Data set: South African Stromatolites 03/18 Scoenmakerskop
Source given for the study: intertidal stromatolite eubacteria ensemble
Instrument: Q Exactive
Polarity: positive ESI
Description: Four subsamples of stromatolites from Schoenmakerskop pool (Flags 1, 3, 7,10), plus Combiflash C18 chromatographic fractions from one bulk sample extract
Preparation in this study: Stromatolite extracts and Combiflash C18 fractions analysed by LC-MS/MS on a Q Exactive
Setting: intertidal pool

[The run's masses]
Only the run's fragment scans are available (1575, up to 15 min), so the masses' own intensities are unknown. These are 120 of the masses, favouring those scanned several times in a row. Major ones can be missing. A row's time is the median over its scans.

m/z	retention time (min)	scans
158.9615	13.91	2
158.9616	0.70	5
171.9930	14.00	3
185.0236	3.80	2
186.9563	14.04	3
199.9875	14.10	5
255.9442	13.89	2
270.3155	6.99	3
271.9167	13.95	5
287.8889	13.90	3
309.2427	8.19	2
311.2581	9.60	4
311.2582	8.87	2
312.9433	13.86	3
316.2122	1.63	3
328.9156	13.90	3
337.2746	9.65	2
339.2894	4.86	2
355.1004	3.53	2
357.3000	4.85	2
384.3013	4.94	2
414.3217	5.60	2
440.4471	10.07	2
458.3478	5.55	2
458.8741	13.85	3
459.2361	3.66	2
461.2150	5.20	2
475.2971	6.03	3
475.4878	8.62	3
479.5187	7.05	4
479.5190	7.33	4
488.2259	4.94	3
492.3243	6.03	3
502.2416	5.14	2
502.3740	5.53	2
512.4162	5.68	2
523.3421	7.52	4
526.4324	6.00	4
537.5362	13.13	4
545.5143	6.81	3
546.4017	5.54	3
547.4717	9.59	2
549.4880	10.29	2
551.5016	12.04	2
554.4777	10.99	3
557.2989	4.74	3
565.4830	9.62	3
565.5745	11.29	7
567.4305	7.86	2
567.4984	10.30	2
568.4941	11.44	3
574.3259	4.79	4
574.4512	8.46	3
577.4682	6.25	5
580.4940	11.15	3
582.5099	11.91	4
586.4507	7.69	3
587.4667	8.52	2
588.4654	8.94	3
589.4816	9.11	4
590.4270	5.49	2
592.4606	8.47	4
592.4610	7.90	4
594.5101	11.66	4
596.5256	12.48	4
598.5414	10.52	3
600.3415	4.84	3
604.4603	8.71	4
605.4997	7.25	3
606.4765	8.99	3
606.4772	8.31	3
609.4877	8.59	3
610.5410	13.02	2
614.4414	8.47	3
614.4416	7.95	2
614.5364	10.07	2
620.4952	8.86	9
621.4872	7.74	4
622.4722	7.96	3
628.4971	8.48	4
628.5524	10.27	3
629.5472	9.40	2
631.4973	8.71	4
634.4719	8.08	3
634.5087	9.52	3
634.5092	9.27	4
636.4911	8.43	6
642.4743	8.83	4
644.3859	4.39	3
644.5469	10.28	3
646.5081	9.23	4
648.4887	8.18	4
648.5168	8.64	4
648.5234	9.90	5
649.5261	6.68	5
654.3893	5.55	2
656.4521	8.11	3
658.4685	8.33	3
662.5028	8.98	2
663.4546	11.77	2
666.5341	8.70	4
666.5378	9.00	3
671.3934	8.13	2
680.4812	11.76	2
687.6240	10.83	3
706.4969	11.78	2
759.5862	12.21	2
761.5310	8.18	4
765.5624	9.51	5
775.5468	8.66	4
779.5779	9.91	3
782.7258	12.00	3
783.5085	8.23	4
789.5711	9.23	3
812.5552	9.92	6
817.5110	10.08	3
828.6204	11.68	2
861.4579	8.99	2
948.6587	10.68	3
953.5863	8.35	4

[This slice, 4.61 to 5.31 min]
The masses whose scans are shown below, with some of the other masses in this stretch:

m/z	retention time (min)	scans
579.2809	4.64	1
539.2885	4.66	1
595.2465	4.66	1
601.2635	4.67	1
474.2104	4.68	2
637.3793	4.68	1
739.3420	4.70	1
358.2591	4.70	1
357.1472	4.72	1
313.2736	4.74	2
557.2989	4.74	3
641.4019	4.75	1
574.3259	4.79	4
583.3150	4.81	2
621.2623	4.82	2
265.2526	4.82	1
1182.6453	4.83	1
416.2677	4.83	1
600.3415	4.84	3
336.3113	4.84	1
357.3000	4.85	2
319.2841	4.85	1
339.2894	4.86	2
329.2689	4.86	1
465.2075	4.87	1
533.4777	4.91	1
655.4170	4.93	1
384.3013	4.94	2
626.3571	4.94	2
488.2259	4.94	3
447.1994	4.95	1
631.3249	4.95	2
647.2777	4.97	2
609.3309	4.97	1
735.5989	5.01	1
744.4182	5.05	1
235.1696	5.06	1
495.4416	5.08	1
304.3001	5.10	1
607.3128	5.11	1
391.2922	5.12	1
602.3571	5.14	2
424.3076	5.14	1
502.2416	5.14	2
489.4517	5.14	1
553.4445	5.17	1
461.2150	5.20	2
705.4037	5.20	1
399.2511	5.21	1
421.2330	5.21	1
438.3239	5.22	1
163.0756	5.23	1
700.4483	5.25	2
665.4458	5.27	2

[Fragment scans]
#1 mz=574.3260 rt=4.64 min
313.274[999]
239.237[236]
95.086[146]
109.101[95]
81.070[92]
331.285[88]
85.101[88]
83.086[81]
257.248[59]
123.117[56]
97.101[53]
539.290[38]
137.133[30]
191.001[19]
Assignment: A weak lead: SQMG 16:0, C25H48O11S, [M+NH4]+. Estimated probability 0.59.
Fragment ions: 81.070 C6H9+; 83.086 C6H11+; 85.101 C6H13+; 95.086 C7H11+; 97.101 C7H13+; 109.101 C8H13+; 239.237 C16H31O+; 257.248 C16H33O2+; 313.274 C19H37O3+; 331.285 C19H39O4+

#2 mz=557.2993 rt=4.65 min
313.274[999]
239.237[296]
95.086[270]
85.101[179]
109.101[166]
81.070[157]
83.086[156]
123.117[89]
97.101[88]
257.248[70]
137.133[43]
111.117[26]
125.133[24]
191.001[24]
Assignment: Elutes with scan 1, and the two masses fit one molecule, C25H48O11S, as [M+NH4]+ there and [M+H]+ here. That would make the ion C25H49O11S+.
Fragment ions: 81.070 C6H9+; 83.086 C6H11+; 85.101 C6H13+; 95.086 C7H11+; 97.101 C7H13+; 109.101 C8H13+; 137.133 C10H17+; 239.237 C16H31O+; 257.248 C16H33O2+; 313.274 C19H37O3+

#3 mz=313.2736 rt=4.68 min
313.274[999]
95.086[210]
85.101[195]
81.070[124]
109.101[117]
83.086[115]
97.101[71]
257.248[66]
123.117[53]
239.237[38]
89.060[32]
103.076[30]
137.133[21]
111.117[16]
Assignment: Ion formula C19H37O3+; adduct and structure open. Estimated probability 1.00.
Fragment ions: 81.070 C6H9+; 83.086 C6H11+; 85.101 C6H13+; 95.086 C7H11+; 97.101 C7H13+; 103.076 C5H11O2+; 109.101 C8H13+; 111.117 C8H15+; 137.133 C10H17+; 239.237 C16H31O+; 257.248 C16H33O2+; 313.274 precursor

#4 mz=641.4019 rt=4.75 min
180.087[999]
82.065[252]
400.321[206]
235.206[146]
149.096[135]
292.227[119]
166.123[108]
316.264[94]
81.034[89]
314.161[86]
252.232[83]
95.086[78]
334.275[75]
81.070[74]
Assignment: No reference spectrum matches. Formula candidates: C33H57N2O10+ 0.49. By mass alone: 166.123 C10H16NO+, 149.096 C10H13O+, 95.086 C7H11+, 82.065 C5H8N+, 81.070 C6H9+, 81.034 C5H5O+.

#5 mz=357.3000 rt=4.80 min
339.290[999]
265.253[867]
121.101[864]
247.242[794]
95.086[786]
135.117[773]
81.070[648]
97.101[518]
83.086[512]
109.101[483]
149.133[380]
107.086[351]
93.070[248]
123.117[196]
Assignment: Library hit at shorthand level: MG 18:1 | C21H40O4 | [M+H]+.
Fragment ions: 81.070 C6H9+; 83.086 C6H11+; 93.070 C7H9+; 95.086 C7H11+; 97.101 C7H13+; 107.086 C8H11+; 109.101 C8H13+; 135.117 C10H15+; 149.133 C11H17+; 247.242 C18H31+; 265.253 C18H33O+; 339.290 C21H39O3+

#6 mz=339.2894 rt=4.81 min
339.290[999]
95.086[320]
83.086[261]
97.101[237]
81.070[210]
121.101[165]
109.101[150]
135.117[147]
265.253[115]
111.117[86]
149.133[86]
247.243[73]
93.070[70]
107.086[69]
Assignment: Comes out with scan 5, and the two masses fit one molecule, C21H40O4, as [M+H]+ there and [M+H-H2O]+ here. That would make the ion C21H39O3+.
Fragment ions: 81.070 C6H9+; 83.086 C6H11+; 93.070 C7H9+; 95.086 C7H11+; 97.101 C7H13+; 107.086 C8H11+; 109.101 C8H13+; 111.117 C8H15+; 135.117 C10H15+; 149.133 C11H17+; 247.243 C18H31+; 265.253 C18H33O+; 339.290 precursor

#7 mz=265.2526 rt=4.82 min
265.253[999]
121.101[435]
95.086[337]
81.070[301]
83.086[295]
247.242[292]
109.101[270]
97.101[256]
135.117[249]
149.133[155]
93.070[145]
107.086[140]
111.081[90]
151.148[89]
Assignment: Ion formula C18H33O+; adduct and structure open. Estimated probability 1.00. Class: Fatty Acyls.
Fragment ions: 81.070 C6H9+; 83.086 C6H11+; 93.070 C7H9+; 95.086 C7H11+; 97.101 C7H13+; 107.086 C8H11+; 109.101 C8H13+; 111.081 C7H11O+; 135.117 C10H15+; 149.133 C11H17+; 151.148 C11H19+; 247.242 C18H31+; 265.253 precursor

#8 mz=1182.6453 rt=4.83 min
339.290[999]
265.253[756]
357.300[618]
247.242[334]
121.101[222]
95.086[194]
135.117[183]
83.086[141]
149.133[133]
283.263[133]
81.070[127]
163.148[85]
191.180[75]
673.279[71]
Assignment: A weak lead: SQMG 18:1, C27H50O11S, [2M+NH4]+. This ion alone may not settle the call. Estimated probability 0.52.
Fragment ions: 81.070 C6H9+; 83.086 C6H11+; 95.086 C7H11+; 135.117 C10H15+; 149.133 C11H17+; 163.148 C12H19+; 191.180 C14H23+; 247.242 C18H31+; 265.253 C18H33O+; 283.263 C18H35O2+; 339.290 C21H39O3+; 357.300 C21H41O4+

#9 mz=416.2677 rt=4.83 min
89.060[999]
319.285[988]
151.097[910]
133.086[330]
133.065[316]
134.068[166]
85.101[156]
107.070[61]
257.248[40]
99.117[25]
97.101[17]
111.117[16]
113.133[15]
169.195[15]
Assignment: [M+NH4]+ of C18H38O7S; a weak lead is 2-[2-(2-dodecoxyethoxy)ethoxy]ethyl hydrogen sulfate, CCCCCCCCCCCCOCCOCCOCCOS(=O)(=O)O or something close to it. Estimated probability 0.69. Class: Organic sulfuric acids and derivatives.
Fragment ions: 85.101 C6H13+; 89.060 C4H9O2+; 107.070 C4H11O3+; 133.065 C9H9O+; 133.086 C6H13O3+; 151.097 C6H15O4+; 257.248 C16H33O2+; 319.285 C18H39O4+

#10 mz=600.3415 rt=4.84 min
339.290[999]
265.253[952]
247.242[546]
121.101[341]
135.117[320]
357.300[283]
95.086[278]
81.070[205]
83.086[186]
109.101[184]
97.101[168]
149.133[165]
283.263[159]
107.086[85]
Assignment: Appears at about the same time as scan 8, and the two masses fit one molecule, C27H50O11S, as [2M+NH4]+ there and [M+NH4]+ here. A weak lead: SQMG 18:1, C27H50O11S, [M+NH4]+. Estimated probability 0.57.
Fragment ions: 81.070 C6H9+; 83.086 C6H11+; 95.086 C7H11+; 97.101 C7H13+; 107.086 C8H11+; 109.101 C8H13+; 135.117 C10H15+; 149.133 C11H17+; 247.242 C18H31+; 265.253 C18H33O+; 283.263 C18H35O2+; 339.290 C21H39O3+; 357.300 C21H41O4+

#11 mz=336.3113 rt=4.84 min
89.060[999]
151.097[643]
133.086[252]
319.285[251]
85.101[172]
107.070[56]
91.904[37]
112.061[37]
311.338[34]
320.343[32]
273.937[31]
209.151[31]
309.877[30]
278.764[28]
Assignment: [M+NH4]+ of C18H38O4: Triethylene Glycol Monododecyl Ether, CCCCCCCCCCCCOCCOCCOCCO, or an isomer much like it. Estimated probability 0.94. Class: Organooxygen compounds.
Chance of each structure for C18H38O4 [M+NH4]+: Triethylene Glycol Monododecyl Ether, CCCCCCCCCCCCOCCOCCOCCO, p=36%; 2-[2-[2-(10-methylundecoxy)ethoxy]ethoxy]ethanol, CC(C)CCCCCCCCCOCCOCCOCCO, p=6%; 2-[2-[2-(3-methylundecoxy)ethoxy]ethoxy]ethanol, CCCCCCCCC(C)CCOCCOCCOCCO, p=5%; 2-[2-[2-(9-methylundecoxy)ethoxy]ethoxy]ethanol, CCC(C)CCCCCCCCOCCOCCOCCO, p=4%; 2-[2-[2-(5-methylundecoxy)ethoxy]ethoxy]ethanol, CCCCCCC(C)CCCCOCCOCCOCCO, p=3%; something else, p=46%
Fragment ions: 85.101 C6H13+; 107.070 C4H11O3+; 151.097 C6H15O4+; 319.285 C18H39O4+

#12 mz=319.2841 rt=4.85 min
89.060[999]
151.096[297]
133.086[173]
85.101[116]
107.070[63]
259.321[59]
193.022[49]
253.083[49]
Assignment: Elutes with scan 11, and the two masses fit one molecule, C18H38O4, as [M+NH4]+ there and [M+H]+ here. Formula C18H38O4, ion [M+H]+. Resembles Triethylene Glycol Monododecyl Ether (CCCCCCCCCCCCOCCOCCOCCO) but not peak for peak; possibly an isomer. Chain isomers are possible.
Fragment ions: 85.101 C6H13+; 107.070 C4H11O3+; 151.096 C6H15O4+

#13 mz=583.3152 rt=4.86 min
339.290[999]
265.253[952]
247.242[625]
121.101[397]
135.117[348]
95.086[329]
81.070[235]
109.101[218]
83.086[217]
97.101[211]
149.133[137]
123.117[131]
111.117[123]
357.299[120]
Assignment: Elutes with scan 8, and together they fit one molecule, C27H50O11S, as [2M+NH4]+ there and [M+H]+ here. A weak lead: SQMG 18:1, C27H50O11S, [M+H]+. Estimated probability 0.55.
Fragment ions: 81.070 C6H9+; 83.086 C6H11+; 95.086 C7H11+; 97.101 C7H13+; 109.101 C8H13+; 111.117 C8H15+; 135.117 C10H15+; 149.133 C11H17+; 247.242 C18H31+; 265.253 C18H33O+; 339.290 C21H39O3+; 357.299 C21H41O4+

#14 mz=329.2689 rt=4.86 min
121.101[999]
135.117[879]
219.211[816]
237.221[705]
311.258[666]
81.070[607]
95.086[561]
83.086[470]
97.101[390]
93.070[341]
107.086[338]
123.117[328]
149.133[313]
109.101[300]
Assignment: Ion formula C19H37O4+; adduct and structure open. Estimated probability 1.00. Class: Glycerolipids.
Fragment ions: 81.070 C6H9+; 83.086 C6H11+; 93.070 C7H9+; 95.086 C7H11+; 97.101 C7H13+; 107.086 C8H11+; 109.101 C8H13+; 135.117 C10H15+; 149.133 C11H17+; 219.211 C16H27+; 237.221 C16H29O+; 311.258 C19H35O3+

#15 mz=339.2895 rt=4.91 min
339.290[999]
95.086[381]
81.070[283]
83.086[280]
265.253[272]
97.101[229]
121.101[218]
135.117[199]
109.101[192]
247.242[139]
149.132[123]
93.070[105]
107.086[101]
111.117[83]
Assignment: Comes out with scan 5, and together they fit one molecule, C21H40O4, as [M+H]+ there and [M+H-H2O]+ here. So this ion is probably C21H39O3+.
Fragment ions: 81.070 C6H9+; 83.086 C6H11+; 93.070 C7H9+; 95.086 C7H11+; 97.101 C7H13+; 107.086 C8H11+; 109.101 C8H13+; 111.117 C8H15+; 135.117 C10H15+; 149.132 C11H17+; 247.242 C18H31+; 265.253 C18H33O+; 339.290 precursor

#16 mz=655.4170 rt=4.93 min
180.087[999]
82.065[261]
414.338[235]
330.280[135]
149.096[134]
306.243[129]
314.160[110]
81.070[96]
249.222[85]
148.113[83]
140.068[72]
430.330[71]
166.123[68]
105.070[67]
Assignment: Ion formula C34H59N2O10+; adduct and structure open. Estimated probability 0.94.
Fragment ions: 81.070 C6H9+; 82.065 C5H8N+; 105.070 C8H9+; 148.113 C10H14N+; 149.096 C10H13O+; 166.123 C10H16NO+; 180.087 C6H14NO5+; 249.222 C17H29O+; 306.243 C19H32NO2+; 314.160 C15H24NO6+; 330.280 C22H36NO+; 414.338 C27H44NO2+

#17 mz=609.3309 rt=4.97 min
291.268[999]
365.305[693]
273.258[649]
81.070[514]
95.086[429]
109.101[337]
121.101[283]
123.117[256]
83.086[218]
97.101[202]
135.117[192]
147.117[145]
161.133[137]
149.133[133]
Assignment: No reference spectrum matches. Formula candidates: C25H53O16+ 0.24; C29H53O11S+ 0.09. By mass alone: 161.133 C12H17+, 149.133 C11H17+, 147.117 C11H15+, 135.117 C10H15+, 109.101 C8H13+, 97.101 C7H13+, 95.086 C7H11+, 83.086 C6H11+, 81.070 C6H9+.

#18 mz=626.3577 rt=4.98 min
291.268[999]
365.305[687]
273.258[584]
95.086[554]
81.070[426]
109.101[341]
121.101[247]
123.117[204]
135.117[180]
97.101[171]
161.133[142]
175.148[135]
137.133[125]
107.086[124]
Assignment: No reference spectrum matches. No formula scored well. By mass alone: 161.133 C12H17+, 137.133 C10H17+, 135.117 C10H15+, 109.101 C8H13+, 107.086 C8H11+, 97.101 C7H13+, 95.086 C7H11+, 81.070 C6H9+.

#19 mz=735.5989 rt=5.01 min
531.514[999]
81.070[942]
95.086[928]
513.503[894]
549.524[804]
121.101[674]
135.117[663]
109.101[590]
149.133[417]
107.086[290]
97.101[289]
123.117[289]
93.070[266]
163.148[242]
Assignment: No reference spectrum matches. Formula candidates: C40H84N2O7P+ 0.09. By mass alone: 163.148 C12H19+, 149.133 C11H17+, 135.117 C10H15+, 109.101 C8H13+, 107.086 C8H11+, 97.101 C7H13+, 95.086 C7H11+, 93.070 C7H9+, 81.070 C6H9+.

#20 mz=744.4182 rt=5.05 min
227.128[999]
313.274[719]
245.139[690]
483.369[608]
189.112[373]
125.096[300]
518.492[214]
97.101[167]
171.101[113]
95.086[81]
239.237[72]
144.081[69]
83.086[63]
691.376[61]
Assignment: A weak lead: SQDG 25:1;O2, C34H62O14S, [M+NH4]+. Estimated probability 0.88.
Fragment ions: 83.086 C6H11+; 95.086 C7H11+; 97.101 C7H13+; 125.096 C8H13O+; 171.101 C9H15O3+; 189.112 C9H17O4+; 227.128 C12H19O4+; 239.237 C16H31O+; 245.139 C12H21O5+; 313.274 C19H37O3+; 483.369 C28H51O6+

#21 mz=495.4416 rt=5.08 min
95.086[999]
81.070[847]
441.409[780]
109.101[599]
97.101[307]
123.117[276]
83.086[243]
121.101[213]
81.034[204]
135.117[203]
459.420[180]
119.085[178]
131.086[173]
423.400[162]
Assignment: Ion formula C31H59O4+; adduct and structure open. Estimated probability 0.96. Class: Fatty Acyls.
Fragment ions: 81.034 C5H5O+; 81.070 C6H9+; 83.086 C6H11+; 95.086 C7H11+; 97.101 C7H13+; 109.101 C8H13+; 119.085 C9H11+; 131.086 C10H11+; 135.117 C10H15+; 423.400 C31H51+; 441.409 C31H53O+; 459.420 C31H55O2+

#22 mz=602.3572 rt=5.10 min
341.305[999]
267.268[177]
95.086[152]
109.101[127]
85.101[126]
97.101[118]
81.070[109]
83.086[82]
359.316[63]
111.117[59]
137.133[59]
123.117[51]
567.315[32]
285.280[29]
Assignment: A weak lead: SQMG 18:0, C27H52O11S, [M+NH4]+. Estimated probability 0.61.
Fragment ions: 81.070 C6H9+; 83.086 C6H11+; 85.101 C6H13+; 95.086 C7H11+; 97.101 C7H13+; 109.101 C8H13+; 111.117 C8H15+; 137.133 C10H17+; 267.268 C18H35O+; 341.305 C21H41O3+; 359.316 C21H43O4+

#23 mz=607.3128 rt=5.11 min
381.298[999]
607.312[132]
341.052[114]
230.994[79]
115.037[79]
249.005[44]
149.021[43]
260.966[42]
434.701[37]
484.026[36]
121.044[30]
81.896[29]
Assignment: Elutes with scan 22, and together they fit one molecule, C27H52O11S, as [M+NH4]+ there and [M+Na]+ here. Probably SQMG 18:0, C27H52O11S, as [M+Na]+. Estimated probability 0.76.
Fragment ions: 115.037 C3H8NaO3+; 230.994 C6H8NaO6S+; 249.005 C6H10NaO7S+; 341.052 C9H18NaO10S+; 381.298 C21H42NaO4+; 607.312 precursor

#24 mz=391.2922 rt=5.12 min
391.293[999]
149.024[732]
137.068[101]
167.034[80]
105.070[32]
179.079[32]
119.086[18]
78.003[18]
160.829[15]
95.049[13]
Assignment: Ion formula C21H40N2NaO3+; adduct and structure open.

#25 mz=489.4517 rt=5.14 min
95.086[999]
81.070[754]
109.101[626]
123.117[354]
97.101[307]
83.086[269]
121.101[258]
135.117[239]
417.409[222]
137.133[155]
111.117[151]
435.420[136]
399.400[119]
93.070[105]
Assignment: Ion C29H61O5+, likely [M+H]+ of C29H60O5; structure open. Estimated probability 0.98. Class: Fatty Acyls.
Fragment ions: 81.070 C6H9+; 83.086 C6H11+; 93.070 C7H9+; 95.086 C7H11+; 97.101 C7H13+; 109.101 C8H13+; 111.117 C8H15+; 135.117 C10H15+; 137.133 C10H17+; 399.400 C29H51+; 417.409 C29H53O+; 435.420 C29H55O2+

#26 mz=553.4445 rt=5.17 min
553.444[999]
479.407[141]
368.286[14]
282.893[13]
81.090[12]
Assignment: Ion C31H62NaO6+, likely [M+Na]+ of C31H62O6; structure open. This ion alone may not settle the call. Estimated probability 0.84.
Fragment ions: 479.407 C28H56NaO4+; 553.444 precursor

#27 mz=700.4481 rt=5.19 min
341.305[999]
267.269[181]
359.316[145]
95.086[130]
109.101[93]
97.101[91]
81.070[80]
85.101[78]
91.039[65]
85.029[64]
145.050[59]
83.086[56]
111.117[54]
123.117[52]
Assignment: Ion formula probably C33H66NO14+.
Fragment ions: 81.070 C6H9+; 83.086 C6H11+; 85.029 C4H5O2+; 85.101 C6H13+; 91.039 C3H7O3+; 95.086 C7H11+; 97.101 C7H13+; 109.101 C8H13+; 111.117 C8H15+; 145.050 C6H9O4+; 267.269 C18H35O+; 341.305 C21H41O3+; 359.316 C21H43O4+

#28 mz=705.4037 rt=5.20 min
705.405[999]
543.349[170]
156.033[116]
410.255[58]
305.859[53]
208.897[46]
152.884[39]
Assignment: Ion formula C33H62NaO14+; adduct and structure open. This ion alone may not settle the call.

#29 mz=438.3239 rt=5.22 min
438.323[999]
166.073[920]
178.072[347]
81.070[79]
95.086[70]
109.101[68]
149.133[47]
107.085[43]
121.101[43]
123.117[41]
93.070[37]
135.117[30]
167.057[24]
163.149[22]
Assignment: Ion C26H40N5O+, likely [M+H]+ of C26H39N5O; structure open. Estimated probability 0.98. Class: Prenol lipids.
Chance of each structure for C26H39N5O [M+H]+: C=C1CCC2C(C)(C)CCCC2(C)C1CCC(C)=CCn1c(=O)n(C)c2ncnc(N)c21, p=10%; CC(=CCn1c(=O)n(C)c2ncnc(N)c21)CCC1(C)C(C)CCC2(C)C(C)=CCCC21, p=9%; C=C1CCC2C(C)(C)CCCC2(C)C1CCC(C)=CCn1c[n+](C)c2ncnc(N[O-])c21, p=4%; something else, p=77%
Fragment ions: 81.070 C6H9+; 93.070 C7H9+; 95.086 C7H11+; 107.085 C8H11+; 109.101 C8H13+; 149.133 C11H17+; 166.073 C6H8N5O+; 178.072 C7H8N5O+; 438.323 precursor

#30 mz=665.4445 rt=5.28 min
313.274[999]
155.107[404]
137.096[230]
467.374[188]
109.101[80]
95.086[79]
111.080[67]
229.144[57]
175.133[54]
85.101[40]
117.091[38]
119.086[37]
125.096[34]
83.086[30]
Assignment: Ion formula probably C34H65O12+. Estimated probability 0.51.
Fragment ions: 95.086 C7H11+; 109.101 C8H13+; 111.080 C7H11O+; 137.096 C9H13O+; 155.107 C9H15O2+; 175.133 C9H19O3+; 229.144 C12H21O4+; 313.274 C19H37O3+; 467.374 C28H51O5+

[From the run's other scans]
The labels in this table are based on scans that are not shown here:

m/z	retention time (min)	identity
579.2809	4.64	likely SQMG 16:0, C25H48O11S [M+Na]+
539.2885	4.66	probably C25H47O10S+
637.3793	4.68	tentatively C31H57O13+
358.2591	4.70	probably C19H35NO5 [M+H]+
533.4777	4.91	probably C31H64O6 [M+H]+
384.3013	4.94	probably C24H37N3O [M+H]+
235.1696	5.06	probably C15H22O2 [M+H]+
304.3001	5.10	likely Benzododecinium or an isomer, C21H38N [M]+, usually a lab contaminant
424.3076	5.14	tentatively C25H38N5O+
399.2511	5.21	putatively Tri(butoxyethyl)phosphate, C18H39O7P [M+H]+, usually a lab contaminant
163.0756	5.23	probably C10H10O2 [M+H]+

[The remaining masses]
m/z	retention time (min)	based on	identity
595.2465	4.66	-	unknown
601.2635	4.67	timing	probably [M+2Na-H]+ of the molecule that gives 579.2809 (likely SQMG 16:0)
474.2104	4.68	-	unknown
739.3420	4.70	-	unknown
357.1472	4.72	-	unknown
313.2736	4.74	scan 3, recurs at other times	C19H37O3+ (perhaps background, or a peak's tail)
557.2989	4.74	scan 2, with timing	probably [M+H]+ of the molecule that gives 574.3259 (tentatively SQMG 16:0)
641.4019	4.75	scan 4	unknown
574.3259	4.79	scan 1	tentatively SQMG 16:0, C25H48O11S [M+NH4]+
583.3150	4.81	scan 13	tentatively SQMG 18:1, C27H50O11S [M+H]+
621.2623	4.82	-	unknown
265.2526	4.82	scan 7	C18H33O+
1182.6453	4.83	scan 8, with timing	probably [2M+NH4]+ of the molecule that gives 583.3150 (tentatively SQMG 18:1)
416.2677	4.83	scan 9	tentatively 2-[2-(2-dodecoxyethoxy)ethoxy]ethyl hydrogen sulfate or an isomer, C18H38O7S [M+NH4]+, usually a lab contaminant
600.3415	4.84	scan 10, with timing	probably [M+NH4]+ of the molecule that gives 583.3150 (tentatively SQMG 18:1)
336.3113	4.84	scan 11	Triethylene Glycol Monododecyl Ether or an isomer, C18H38O4 [M+NH4]+, usually a lab contaminant
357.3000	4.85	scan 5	putatively MG 18:1, C21H40O4 [M+H]+
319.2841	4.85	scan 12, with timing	probably [M+H]+ of the molecule that gives 336.3113 (Triethylene Glycol Monododecyl Ether or an isomer), usually a lab contaminant
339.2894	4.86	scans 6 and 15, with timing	probably [M+H-H2O]+ of the molecule that gives 357.3000 (putatively MG 18:1)
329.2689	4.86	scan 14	C19H37O4+
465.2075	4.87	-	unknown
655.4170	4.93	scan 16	C34H59N2O10+
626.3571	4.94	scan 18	unknown
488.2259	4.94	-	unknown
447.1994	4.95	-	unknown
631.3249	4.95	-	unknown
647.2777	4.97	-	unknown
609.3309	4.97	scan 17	unknown
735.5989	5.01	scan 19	unknown
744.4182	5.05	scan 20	tentatively SQDG 25:1;O2, C34H62O14S [M+NH4]+
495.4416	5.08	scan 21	C31H59O4+
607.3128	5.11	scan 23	likely SQMG 18:0, C27H52O11S [M+Na]+
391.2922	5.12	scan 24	probably C21H40N2NaO3+
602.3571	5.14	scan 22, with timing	probably [M+NH4]+ of the molecule that gives 607.3128 (likely SQMG 18:0)
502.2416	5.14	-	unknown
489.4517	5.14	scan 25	probably C29H60O5 [M+H]+
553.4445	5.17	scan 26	probably C31H62O6 [M+Na]+
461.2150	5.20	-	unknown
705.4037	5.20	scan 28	probably C33H62NaO14+
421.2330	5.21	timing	probably [M+Na]+ of the molecule that gives 399.2511 (putatively Tri(butoxyethyl)phosphate), usually a lab contaminant
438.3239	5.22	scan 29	probably C26H39N5O [M+H]+
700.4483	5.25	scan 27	tentatively C33H66NO14+
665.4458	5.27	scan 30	tentatively C34H65O12+

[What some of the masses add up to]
- At 4.64 min, 2 masses probably come from one molecule, likely SQMG 16:0 (C25H48O11S): 579.2809 [M+Na]+ and 601.2635 [M+2Na-H]+.
- At 4.79 min, 2 masses probably come from one molecule, tentatively SQMG 16:0 (C25H48O11S): 574.3259 [M+NH4]+ and 557.2989 [M+H]+.
- At 4.81 min, 3 masses probably come from one molecule, tentatively SQMG 18:1 (C27H50O11S): 583.3150 [M+H]+, 600.3415 [M+NH4]+ and 1182.6453 [2M+NH4]+.
- At 4.84 min, 2 masses probably come from one molecule, Triethylene Glycol Monododecyl Ether or an isomer (C18H38O4), usually a lab contaminant: 336.3113 [M+NH4]+ and 319.2841 [M+H]+.
- At 4.85 min, 2 masses probably come from one molecule, putatively MG 18:1 (C21H40O4): 357.3000 [M+H]+ and 339.2894 [M+H-H2O]+.
- At 5.11 min, 2 masses probably come from one molecule, likely SQMG 18:0 (C27H52O11S): 607.3128 [M+Na]+ and 602.3571 [M+NH4]+.
- At 5.21 min, 2 masses probably come from one molecule, putatively Tri(butoxyethyl)phosphate (C18H39O7P), usually a lab contaminant: 399.2511 [M+H]+ and 421.2330 [M+Na]+.